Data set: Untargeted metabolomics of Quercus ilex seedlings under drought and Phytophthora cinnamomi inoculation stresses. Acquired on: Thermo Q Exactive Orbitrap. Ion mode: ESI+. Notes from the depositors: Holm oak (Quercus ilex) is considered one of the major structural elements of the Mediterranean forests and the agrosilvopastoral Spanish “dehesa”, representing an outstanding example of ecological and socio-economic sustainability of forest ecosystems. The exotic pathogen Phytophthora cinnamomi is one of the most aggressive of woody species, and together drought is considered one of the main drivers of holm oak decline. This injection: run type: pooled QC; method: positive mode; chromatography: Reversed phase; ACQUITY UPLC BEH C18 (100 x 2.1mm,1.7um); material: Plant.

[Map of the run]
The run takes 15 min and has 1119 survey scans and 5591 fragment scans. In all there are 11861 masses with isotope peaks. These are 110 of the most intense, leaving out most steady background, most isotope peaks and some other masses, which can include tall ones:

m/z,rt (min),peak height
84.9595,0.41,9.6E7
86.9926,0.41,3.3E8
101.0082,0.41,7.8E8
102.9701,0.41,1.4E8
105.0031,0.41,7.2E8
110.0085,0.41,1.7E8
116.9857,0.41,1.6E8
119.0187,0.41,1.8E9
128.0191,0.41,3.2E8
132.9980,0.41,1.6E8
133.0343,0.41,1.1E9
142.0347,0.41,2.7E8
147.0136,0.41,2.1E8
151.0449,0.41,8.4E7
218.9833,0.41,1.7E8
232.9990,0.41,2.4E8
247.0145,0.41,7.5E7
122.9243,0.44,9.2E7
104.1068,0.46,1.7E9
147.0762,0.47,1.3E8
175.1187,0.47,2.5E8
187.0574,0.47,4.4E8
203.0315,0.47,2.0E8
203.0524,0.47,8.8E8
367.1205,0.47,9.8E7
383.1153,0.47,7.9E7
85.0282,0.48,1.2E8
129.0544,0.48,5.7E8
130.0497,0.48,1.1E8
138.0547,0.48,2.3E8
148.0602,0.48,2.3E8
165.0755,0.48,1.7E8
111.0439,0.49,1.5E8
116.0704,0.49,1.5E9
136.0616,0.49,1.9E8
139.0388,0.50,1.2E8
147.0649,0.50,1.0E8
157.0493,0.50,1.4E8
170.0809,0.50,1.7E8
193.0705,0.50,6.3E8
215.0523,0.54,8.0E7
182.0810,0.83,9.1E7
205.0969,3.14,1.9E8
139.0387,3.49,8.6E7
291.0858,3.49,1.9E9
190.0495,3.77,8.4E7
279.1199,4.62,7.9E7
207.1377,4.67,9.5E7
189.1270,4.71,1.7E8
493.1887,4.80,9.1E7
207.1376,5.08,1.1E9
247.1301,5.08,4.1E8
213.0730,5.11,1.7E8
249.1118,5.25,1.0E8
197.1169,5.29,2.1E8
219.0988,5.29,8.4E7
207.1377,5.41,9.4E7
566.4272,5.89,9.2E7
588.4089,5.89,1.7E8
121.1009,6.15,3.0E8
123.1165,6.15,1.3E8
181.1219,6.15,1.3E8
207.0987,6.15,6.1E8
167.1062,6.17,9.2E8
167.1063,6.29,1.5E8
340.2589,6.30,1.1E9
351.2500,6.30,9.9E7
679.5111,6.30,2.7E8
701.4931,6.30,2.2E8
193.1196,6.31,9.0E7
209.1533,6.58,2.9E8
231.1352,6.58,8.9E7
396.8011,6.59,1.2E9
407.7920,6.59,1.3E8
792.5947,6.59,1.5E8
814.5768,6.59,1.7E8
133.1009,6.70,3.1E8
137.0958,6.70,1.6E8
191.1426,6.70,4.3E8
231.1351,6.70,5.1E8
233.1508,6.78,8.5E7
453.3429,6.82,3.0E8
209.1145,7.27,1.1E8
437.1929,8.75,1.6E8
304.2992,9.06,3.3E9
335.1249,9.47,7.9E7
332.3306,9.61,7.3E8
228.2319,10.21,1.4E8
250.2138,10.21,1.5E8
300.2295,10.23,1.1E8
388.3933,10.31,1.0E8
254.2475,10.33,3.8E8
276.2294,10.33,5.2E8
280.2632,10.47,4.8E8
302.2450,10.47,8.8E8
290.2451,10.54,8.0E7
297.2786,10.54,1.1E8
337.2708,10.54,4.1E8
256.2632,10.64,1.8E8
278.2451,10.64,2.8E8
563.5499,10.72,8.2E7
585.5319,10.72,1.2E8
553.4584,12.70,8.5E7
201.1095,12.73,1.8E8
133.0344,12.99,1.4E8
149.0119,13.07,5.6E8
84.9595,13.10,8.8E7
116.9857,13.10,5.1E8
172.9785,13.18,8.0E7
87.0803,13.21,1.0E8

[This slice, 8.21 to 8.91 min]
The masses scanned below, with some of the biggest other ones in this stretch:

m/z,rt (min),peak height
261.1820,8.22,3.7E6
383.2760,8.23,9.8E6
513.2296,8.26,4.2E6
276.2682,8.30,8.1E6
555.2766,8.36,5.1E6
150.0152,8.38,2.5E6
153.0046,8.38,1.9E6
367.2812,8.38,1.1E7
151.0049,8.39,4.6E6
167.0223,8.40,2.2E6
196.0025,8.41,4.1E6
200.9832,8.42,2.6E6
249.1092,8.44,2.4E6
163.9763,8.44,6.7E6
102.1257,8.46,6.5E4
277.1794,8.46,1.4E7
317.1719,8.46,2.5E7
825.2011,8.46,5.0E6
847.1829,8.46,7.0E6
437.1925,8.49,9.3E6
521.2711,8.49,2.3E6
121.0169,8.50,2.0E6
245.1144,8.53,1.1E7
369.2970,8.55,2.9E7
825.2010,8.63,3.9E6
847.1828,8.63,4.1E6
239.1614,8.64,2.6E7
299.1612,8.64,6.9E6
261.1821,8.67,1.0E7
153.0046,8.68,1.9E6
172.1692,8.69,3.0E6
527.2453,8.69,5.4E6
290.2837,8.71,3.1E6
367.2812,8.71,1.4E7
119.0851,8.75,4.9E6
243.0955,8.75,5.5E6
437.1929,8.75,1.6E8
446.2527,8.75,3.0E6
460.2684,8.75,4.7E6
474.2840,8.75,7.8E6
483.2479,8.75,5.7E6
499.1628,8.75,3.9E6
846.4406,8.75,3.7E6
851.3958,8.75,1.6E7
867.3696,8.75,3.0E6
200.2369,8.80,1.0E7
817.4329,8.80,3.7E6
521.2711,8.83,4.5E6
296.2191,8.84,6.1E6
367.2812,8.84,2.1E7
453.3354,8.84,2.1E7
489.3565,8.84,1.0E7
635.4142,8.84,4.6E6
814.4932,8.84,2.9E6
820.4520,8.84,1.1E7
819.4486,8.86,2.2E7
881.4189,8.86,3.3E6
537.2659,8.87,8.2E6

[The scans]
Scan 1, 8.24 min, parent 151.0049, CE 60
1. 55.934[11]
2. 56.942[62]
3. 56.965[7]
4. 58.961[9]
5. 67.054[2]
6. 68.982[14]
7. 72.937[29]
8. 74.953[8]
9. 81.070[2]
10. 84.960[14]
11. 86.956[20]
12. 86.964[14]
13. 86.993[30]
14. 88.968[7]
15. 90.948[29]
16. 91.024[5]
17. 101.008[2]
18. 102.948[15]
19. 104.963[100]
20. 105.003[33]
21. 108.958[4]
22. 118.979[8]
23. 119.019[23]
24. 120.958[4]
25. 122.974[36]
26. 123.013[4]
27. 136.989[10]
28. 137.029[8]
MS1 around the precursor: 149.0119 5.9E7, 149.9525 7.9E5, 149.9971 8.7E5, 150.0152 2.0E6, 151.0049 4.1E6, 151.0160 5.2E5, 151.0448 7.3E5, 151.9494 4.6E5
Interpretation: Reads as inorganic or metal-containing ion. Confidence 0.80.

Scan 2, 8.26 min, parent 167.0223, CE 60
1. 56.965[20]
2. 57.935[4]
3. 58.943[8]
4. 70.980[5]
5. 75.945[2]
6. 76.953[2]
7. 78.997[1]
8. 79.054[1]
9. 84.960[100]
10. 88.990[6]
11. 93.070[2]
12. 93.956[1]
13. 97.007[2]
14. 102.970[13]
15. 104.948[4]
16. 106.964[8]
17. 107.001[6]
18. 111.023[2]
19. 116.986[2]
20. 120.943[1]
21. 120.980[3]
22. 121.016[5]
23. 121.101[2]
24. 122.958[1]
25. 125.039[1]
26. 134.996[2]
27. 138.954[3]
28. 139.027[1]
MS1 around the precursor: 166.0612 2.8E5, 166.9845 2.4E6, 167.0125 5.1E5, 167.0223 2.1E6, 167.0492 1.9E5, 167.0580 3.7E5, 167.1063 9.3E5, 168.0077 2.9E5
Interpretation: Reads as inorganic or metal-containing ion. Confidence 0.80. The spectrum may be mixed.

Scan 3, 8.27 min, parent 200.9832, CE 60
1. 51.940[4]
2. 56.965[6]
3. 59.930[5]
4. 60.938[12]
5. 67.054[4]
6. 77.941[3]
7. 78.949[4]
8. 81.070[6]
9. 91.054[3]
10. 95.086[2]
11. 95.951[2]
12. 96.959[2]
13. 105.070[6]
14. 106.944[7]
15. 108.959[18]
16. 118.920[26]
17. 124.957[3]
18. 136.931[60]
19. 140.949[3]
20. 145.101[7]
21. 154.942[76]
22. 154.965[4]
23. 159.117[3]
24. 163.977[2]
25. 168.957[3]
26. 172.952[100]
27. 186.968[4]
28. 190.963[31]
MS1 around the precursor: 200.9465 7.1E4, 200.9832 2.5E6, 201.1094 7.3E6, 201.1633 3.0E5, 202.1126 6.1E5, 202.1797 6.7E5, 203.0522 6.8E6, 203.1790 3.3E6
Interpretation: Reads as inorganic or metal-containing ion. Confidence 0.80. The spectrum may be mixed.

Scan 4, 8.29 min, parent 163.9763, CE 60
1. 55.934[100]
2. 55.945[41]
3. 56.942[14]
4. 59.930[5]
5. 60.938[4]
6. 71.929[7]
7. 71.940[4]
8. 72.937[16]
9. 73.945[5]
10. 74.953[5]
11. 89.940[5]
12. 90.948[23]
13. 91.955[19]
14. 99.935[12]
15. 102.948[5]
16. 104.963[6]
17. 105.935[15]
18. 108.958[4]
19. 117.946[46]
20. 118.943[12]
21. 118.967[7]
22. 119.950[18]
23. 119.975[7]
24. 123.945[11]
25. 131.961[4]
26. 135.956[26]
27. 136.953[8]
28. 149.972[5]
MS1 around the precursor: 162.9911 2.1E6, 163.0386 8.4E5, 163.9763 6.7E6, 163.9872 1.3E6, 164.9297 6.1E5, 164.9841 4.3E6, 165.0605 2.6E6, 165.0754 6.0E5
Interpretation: Reads as inorganic or metal-containing ion. Confidence 0.80.

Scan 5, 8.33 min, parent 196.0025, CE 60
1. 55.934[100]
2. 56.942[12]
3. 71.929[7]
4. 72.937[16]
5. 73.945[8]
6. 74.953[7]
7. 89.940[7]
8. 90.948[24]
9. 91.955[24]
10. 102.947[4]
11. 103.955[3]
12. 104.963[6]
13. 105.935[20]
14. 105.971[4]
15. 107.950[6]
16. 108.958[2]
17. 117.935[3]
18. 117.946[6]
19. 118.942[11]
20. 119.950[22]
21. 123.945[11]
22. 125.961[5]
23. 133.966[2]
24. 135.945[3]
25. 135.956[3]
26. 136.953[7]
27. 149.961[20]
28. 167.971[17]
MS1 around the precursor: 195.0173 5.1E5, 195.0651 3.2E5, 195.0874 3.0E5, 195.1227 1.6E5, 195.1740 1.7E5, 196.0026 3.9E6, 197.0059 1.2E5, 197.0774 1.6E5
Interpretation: Reads as inorganic or metal-containing ion. Confidence 0.80.

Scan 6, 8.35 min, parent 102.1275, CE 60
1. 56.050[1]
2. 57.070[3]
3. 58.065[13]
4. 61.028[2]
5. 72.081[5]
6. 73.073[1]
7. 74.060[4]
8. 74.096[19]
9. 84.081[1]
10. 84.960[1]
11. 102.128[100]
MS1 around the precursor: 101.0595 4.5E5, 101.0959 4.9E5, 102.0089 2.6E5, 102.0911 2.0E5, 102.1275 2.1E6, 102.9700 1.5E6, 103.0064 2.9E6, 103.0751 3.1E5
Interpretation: [M+H]+ of C6H15N, probably Triethylamine, CCN(CC)CC. Confidence 0.75.
Candidates for C6H15N [M+H]+, with the chance of each:
75% Triethylamine, CCN(CC)CC
25% something else
Assigned peaks:
57.070 = C4H9+ (loss of C2H7N)
58.065 = C3H8N+ (loss of C3H8)
72.081 = C4H10N+ (loss of C2H6)
74.096 = C4H12N+ (loss of C2H4)
102.128 = C6H16N+ (precursor)

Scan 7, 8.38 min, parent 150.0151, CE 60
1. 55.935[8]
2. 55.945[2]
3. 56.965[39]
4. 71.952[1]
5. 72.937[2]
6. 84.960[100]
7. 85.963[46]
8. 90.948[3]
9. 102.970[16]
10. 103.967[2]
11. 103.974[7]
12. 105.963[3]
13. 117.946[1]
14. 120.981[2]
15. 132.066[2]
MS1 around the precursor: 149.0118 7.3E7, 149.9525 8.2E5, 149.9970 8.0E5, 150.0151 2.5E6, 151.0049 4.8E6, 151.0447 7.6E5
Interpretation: Reads as inorganic or metal-containing ion. Confidence 0.80.

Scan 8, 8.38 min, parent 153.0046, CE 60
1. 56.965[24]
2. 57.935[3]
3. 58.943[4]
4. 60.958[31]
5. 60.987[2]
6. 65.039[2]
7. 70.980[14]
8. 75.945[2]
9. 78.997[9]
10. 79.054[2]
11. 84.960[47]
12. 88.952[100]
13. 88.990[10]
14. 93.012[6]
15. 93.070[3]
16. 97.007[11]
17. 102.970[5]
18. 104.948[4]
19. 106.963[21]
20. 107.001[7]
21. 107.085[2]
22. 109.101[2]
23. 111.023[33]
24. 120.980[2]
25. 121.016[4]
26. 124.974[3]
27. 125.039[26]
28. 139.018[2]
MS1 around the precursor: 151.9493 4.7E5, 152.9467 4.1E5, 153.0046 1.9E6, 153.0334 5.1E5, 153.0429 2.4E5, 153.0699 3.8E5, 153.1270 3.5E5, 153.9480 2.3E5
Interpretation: Reads as inorganic or metal-containing ion. A better scan would help confirm this. Confidence 0.78. The spectrum may be mixed.

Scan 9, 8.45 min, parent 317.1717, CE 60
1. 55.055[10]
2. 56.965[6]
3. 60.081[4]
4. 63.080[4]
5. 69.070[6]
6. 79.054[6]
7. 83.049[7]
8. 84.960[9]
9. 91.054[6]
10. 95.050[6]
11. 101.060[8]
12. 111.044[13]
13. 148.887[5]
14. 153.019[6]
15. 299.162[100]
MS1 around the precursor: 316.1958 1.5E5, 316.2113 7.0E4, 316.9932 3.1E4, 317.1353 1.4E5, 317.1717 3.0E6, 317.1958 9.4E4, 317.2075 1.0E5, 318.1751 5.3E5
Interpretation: Tentative formulas, best first: C17H26NaO4+, score 0.37. Losses from the precursor: H2O to 299.162. Small ions: 111.044 C6H7O2+, 91.054 C7H7+, 83.049 C5H7O+, 79.054 C6H7+, 69.070 C5H9+, 55.055 C4H7+.

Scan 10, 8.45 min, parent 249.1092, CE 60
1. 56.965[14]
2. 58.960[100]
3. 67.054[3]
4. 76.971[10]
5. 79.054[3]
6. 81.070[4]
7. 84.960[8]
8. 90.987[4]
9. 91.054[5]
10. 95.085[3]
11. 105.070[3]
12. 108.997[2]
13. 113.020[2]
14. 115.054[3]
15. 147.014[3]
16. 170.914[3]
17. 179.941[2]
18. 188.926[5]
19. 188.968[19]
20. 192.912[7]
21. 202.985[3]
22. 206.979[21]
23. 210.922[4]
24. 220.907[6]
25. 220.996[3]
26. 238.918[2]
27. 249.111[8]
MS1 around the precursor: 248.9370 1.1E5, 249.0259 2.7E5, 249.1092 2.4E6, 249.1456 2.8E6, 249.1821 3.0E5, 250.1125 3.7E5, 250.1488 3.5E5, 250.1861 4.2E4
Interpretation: Best ion formula, uncertain: C12H18NaO4+. This spectrum alone may not be enough to confirm it. Some main peaks are unassigned, so the spectrum may be mixed. The spectrum may be mixed.

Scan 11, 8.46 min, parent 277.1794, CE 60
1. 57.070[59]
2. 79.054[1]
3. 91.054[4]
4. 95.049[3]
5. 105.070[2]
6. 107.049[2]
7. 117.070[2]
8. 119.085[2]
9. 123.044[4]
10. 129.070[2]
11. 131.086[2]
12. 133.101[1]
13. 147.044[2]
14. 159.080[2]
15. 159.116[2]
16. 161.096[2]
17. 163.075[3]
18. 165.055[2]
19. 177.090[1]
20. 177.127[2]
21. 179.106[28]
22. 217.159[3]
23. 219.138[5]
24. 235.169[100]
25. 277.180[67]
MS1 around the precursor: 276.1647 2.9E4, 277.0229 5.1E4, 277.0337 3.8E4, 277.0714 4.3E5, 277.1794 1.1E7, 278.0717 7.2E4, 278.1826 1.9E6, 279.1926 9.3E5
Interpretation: Tentatively (2,6-ditert-butyl-4-formylphenyl) acetate, CC(=O)Oc1c(C(C)(C)C)cc(C=O)cc1C(C)(C)C or a related isomer (C17H24O3, [M+H]+). Confidence 0.50.
Candidates for C17H24O3 [M+H]+, with the chance of each:
21% (2,6-ditert-butyl-4-formylphenyl) acetate, CC(=O)Oc1c(C(C)(C)C)cc(C=O)cc1C(C)(C)C
5% (2,4-ditert-butyl-6-formylphenyl) acetate, CC(=O)Oc1c(C=O)cc(C(C)(C)C)cc1C(C)(C)C
3% (3,6-ditert-butyl-2-formylphenyl) acetate, CC(=O)Oc1c(C(C)(C)C)ccc(C(C)(C)C)c1C=O
3% CC(=O)OC=C1C=C(C(C)(C)C)C(=O)C(C(C)(C)C)=C1
68% something else
Assigned peaks:
57.070 = C4H9+
179.106 = C11H15O2+ (loss of C6H10O)
219.138 = C14H19O2+ (loss of C3H6O)
235.169 = C15H23O2+ (loss of C2H2O)
277.180 = C17H25O3+ (precursor)

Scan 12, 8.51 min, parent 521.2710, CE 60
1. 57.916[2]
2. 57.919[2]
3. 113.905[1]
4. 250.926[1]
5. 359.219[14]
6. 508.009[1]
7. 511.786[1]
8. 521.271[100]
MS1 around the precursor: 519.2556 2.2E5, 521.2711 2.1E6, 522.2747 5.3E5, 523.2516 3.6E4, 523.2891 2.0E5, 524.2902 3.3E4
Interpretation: Best ion formula, uncertain: C26H42NaO9+. Confidence 0.54.
Assigned peaks:
359.219 = C20H32NaO4+
521.271 = C26H42NaO9+ (precursor)

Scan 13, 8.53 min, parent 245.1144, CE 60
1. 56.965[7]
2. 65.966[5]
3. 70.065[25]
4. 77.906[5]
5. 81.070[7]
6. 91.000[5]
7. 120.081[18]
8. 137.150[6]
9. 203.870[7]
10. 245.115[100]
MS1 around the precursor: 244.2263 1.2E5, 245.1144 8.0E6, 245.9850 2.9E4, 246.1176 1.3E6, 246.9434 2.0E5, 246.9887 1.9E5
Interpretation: Small ions: 120.081 C8H10N+, 81.070 C6H9+, 70.065 C4H8N+.

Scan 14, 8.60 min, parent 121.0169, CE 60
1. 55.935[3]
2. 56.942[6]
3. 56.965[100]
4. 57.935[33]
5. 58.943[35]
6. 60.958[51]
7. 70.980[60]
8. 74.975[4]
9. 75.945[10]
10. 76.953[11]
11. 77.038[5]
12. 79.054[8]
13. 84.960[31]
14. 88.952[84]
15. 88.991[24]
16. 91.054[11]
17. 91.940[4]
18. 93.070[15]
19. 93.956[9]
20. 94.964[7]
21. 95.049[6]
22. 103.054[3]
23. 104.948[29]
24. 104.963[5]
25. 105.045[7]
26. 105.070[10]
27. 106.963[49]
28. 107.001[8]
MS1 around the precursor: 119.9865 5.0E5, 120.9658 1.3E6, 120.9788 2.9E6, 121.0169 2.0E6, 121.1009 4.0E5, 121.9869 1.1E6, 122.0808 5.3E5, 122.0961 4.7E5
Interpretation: Reads as inorganic or metal-containing ion. Confidence 0.80. The spectrum may be mixed.

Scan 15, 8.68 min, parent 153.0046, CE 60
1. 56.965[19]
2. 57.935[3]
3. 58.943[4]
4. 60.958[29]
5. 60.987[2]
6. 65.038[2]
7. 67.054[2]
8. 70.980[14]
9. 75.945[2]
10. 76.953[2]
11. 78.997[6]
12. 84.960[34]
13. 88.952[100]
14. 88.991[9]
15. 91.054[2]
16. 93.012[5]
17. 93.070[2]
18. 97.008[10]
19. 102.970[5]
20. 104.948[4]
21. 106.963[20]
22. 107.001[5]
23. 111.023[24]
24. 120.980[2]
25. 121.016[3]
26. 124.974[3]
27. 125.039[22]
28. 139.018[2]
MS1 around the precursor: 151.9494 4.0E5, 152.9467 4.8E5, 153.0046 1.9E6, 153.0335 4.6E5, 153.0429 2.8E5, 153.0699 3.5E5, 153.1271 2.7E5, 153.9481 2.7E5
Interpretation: Reads as inorganic or metal-containing ion. A better scan would help confirm this. Confidence 0.78. The spectrum may be mixed.

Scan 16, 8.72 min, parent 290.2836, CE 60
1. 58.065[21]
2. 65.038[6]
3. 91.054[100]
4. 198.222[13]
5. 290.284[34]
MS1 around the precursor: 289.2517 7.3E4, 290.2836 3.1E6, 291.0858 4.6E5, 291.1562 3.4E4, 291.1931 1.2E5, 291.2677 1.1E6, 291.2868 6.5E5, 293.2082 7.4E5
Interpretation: Likely benzyl-dimethyl-undecylazanium, CCCCCCCCCCC[N+](C)(C)Cc1ccccc1 or a close isomer (C20H36N, [M]+). Confidence 0.75.
Assigned peaks:
58.065 = C3H8N+
65.038 = C5H5+
91.054 = C7H7+
198.222 = C13H28N+ (loss of C7H8)
290.284 = C20H36N+ (precursor)

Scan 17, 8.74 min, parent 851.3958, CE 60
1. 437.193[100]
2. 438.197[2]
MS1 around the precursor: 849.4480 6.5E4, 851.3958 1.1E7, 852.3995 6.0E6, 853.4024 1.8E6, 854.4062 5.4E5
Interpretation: Best ion formula, uncertain: C48H60NaO12+. Confidence 0.62.
Assigned peaks:
437.193 = C24H30NaO6+

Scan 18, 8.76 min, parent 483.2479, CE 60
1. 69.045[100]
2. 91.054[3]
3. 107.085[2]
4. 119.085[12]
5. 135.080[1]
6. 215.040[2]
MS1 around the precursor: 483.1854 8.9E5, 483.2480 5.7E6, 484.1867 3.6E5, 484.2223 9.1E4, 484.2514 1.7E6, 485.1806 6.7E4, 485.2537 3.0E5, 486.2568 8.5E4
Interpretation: Tentative formulas, best first: C27H35N2O6+, score 0.86. If right, neutral C27H34N2O6, [M+H]+. If C27H35N2O6+: fragments: 119.085 C9H11+, 69.045 C3H5N2+.

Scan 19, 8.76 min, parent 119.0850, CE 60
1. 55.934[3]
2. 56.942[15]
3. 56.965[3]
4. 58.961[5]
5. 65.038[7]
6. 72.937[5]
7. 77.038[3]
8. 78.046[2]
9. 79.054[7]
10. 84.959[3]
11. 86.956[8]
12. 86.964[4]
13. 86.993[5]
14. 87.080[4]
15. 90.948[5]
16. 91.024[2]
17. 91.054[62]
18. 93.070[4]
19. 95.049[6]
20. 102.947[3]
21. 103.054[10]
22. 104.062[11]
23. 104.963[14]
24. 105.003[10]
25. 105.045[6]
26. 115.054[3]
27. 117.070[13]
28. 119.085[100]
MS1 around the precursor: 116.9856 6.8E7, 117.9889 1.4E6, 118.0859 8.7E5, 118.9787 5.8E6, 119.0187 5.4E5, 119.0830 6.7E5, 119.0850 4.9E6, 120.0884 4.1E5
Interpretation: Best ion formula, uncertain: C9H11+. May be an in-source fragment. Confidence 0.50. The spectrum may be mixed.
Assigned peaks:
65.038 = C5H5+ (loss of C4H6)
77.038 = C6H5+ (loss of C3H6)
79.054 = C6H7+ (loss of C3H4)
91.054 = C7H7+ (loss of C2H4)
93.070 = C7H9+ (loss of C2H2)
103.054 = C8H7+ (loss of CH4)
104.062 = C8H8+•
119.085 = C9H11+ (precursor)

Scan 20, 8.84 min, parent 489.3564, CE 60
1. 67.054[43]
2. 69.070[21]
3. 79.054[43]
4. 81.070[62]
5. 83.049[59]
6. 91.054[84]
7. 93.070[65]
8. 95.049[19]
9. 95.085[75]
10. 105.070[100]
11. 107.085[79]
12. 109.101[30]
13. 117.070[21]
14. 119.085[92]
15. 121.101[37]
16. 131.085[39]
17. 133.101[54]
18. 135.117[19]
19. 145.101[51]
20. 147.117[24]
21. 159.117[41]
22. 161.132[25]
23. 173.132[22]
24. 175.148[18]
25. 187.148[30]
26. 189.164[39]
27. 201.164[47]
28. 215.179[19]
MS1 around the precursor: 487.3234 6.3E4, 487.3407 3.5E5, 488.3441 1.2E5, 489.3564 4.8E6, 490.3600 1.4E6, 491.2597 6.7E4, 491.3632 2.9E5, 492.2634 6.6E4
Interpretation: Likely formula C30H48O5 ([M+H]+, ion C30H49O5+). Confidence 0.95. Class: Prenol lipids.
Candidates for C30H48O5 [M+H]+, with the chance of each:
11% euscaphic acid, CC1CCC2(C(=O)O)CCC3(C)C(=CCC4C5(C)CC(O)C(O)C(C)(C)C5CCC43C)C2C1(C)O
9% Asiatic Acid, CC1CCC2(C(=O)O)CCC3(C)C(=CCC4C5(C)CC(O)C(O)C(C)(CO)C5CCC43C)C2C1C
5% CC1CC(C(=O)O)C2CCC3(C)C(=CCC4C5(C)CC(O)C(O)C(C)(CO)C5CCC43C)C2C1C
3% CC1CCC2(C(=O)O)CCC3(C)C(=CCC4C5(C)CCC(O)(O)C(C)(CO)C5CCC43C)C2C1C
3% arjunic acid, CC1(C)CCC2(C(=O)O)CCC3(C)C(=CCC4C5(C)CC(O)C(O)C(C)(C)C5CCC43C)C2C1O
69% something else
Assigned peaks:
67.054 = C5H7+
69.070 = C5H9+
79.054 = C6H7+
81.070 = C6H9+
83.049 = C5H7O+
91.054 = C7H7+
93.070 = C7H9+
95.049 = C6H7O+
95.085 = C7H11+
105.070 = C8H9+
107.085 = C8H11+
109.101 = C8H13+
117.070 = C9H9+
119.085 = C9H11+
121.101 = C9H13+
131.085 = C10H11+
133.101 = C10H13+
135.117 = C10H15+
145.101 = C11H13+
147.117 = C11H15+
159.117 = C12H15+
161.132 = C12H17+
173.132 = C13H17+
175.148 = C13H19+
187.148 = C14H19+
189.164 = C14H21+
201.164 = C15H21+
215.179 = C16H23+

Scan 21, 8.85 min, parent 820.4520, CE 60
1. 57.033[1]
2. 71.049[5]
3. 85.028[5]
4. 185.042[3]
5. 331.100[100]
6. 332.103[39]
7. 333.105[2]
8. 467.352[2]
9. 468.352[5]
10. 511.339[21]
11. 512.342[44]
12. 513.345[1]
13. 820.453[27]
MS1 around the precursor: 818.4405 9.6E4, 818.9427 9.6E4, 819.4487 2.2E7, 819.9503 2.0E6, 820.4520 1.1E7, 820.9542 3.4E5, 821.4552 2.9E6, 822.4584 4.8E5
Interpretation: Likely formula C42H68O14 ([M+Na]+, ion C42H68NaO14+). Confidence 0.91. Class: Prenol lipids. The selected precursor is its M+1 isotope peak.

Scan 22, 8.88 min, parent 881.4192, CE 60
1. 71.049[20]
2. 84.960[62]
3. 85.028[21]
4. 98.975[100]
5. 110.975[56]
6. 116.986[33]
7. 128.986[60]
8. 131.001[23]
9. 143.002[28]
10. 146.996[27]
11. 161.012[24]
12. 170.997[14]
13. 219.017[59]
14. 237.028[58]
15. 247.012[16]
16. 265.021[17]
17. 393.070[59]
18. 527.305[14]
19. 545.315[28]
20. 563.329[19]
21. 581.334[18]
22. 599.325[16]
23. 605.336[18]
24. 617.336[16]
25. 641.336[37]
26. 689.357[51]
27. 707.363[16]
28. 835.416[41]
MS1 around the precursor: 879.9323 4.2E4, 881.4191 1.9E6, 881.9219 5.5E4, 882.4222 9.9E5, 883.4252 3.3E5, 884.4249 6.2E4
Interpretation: Losses from the precursor: CH2O2 to 835.416. Small ions: 85.028 C4H5O2+, 71.049 C4H7O+.

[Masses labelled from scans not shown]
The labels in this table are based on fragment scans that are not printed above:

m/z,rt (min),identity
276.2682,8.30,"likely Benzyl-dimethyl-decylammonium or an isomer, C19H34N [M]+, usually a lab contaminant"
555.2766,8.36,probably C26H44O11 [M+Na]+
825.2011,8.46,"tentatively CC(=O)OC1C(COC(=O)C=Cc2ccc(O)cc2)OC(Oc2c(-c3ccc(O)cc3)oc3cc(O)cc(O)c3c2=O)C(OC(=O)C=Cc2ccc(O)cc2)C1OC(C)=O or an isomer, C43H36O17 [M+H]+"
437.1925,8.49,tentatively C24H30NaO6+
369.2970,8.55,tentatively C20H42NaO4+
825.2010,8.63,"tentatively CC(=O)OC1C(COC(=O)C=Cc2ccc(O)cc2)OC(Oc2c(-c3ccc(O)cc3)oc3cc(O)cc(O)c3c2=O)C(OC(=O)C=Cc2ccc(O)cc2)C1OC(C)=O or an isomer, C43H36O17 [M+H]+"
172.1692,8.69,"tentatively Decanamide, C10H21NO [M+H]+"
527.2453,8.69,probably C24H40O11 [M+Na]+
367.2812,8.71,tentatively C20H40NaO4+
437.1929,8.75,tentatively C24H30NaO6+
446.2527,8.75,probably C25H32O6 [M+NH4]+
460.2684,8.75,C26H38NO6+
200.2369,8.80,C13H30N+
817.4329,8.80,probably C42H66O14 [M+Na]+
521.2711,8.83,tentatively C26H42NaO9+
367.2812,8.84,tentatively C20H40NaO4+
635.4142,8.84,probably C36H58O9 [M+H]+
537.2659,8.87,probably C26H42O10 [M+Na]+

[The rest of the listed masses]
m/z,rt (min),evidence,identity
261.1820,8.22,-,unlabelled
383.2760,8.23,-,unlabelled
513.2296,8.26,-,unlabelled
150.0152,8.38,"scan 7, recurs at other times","probably an inorganic or metal-containing ion (perhaps background, or a peak's tail)"
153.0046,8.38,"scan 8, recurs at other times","probably an inorganic or metal-containing ion (perhaps background, or a peak's tail)"
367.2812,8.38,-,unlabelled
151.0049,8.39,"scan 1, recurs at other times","probably an inorganic or metal-containing ion (perhaps background, or a peak's tail)"
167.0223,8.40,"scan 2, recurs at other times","probably an inorganic or metal-containing ion (perhaps background, or a peak's tail)"
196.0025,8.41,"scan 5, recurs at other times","probably an inorganic or metal-containing ion (perhaps background, or a peak's tail)"
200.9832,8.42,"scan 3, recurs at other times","probably an inorganic or metal-containing ion (perhaps background, or a peak's tail)"
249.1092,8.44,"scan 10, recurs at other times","tentatively C12H18NaO4+ (the spectrum may be mixed) (perhaps background, or a peak's tail)"
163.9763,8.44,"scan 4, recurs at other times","probably an inorganic or metal-containing ion (perhaps background, or a peak's tail)"
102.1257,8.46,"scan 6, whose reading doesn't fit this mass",unlabelled
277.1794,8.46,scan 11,"tentatively (2,6-ditert-butyl-4-formylphenyl) acetate or an isomer, C17H24O3 [M+H]+, usually a lab contaminant"
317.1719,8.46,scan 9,unlabelled
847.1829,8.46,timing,probably [M+Na]+ of the molecule that gives 825.2011 (C43H36O17)
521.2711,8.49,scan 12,tentatively C26H42NaO9+
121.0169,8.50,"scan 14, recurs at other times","probably an inorganic or metal-containing ion (perhaps background, or a peak's tail)"
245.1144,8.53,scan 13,unlabelled
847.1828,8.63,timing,probably [M+Na]+ of the molecule that gives 825.2010 (C43H36O17)
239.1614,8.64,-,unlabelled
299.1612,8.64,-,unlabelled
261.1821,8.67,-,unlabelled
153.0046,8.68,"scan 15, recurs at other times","probably an inorganic or metal-containing ion (perhaps background, or a peak's tail)"
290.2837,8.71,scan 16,"likely benzyl-dimethyl-undecylazanium or an isomer, C20H36N [M]+, usually a lab contaminant"
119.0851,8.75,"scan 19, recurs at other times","tentatively C9H11+ (the spectrum may be mixed) (perhaps background, or a peak's tail)"
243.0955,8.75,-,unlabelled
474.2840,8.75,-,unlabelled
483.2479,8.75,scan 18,unlabelled
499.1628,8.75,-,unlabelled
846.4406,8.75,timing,probably [M+NH4]+ of the molecule that gives 851.3958 (tentatively C48H60O12)
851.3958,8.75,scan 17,"tentatively C48H60NaO12+, which with 846.4406 and 867.3696 fits [M+Na]+ of C48H60O12"
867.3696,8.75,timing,probably [M+K]+ of the molecule that gives 851.3958 (tentatively C48H60O12)
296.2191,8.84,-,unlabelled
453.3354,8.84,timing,probably [M+H-2H2O]+ of the molecule that gives 489.3565 (C30H48O5)
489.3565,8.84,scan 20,probably C30H48O5 [M+H]+
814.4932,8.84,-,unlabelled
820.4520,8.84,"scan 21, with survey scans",probably an isotope peak of 819.4486
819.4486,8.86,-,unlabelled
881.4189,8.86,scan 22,unlabelled

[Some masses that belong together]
- At 8.46 min, 2 masses probably come from one molecule, tentatively CC(=O)OC1C(COC(=O)C=Cc2ccc(O)cc2)OC(Oc2c(-c3ccc(O)cc3)oc3cc(O)cc(O)c3c2=O)C(OC(=O)C=Cc2ccc(O)cc2)C1OC(C)=O or an isomer (C43H36O17): 825.2011 [M+H]+ and 847.1829 [M+Na]+.
- At 8.63 min, 2 masses probably come from one molecule, tentatively CC(=O)OC1C(COC(=O)C=Cc2ccc(O)cc2)OC(Oc2c(-c3ccc(O)cc3)oc3cc(O)cc(O)c3c2=O)C(OC(=O)C=Cc2ccc(O)cc2)C1OC(C)=O or an isomer (C43H36O17): 825.2010 [M+H]+ and 847.1828 [M+Na]+.
- At 8.75 min, 3 masses probably come from one molecule, C48H60O12: 851.3958 [M+Na]+, 846.4406 [M+NH4]+ and 867.3696 [M+K]+.
- At 8.84 min, 2 masses probably come from one molecule, C30H48O5: 489.3565 [M+H]+ and 453.3354 [M+H-2H2O]+.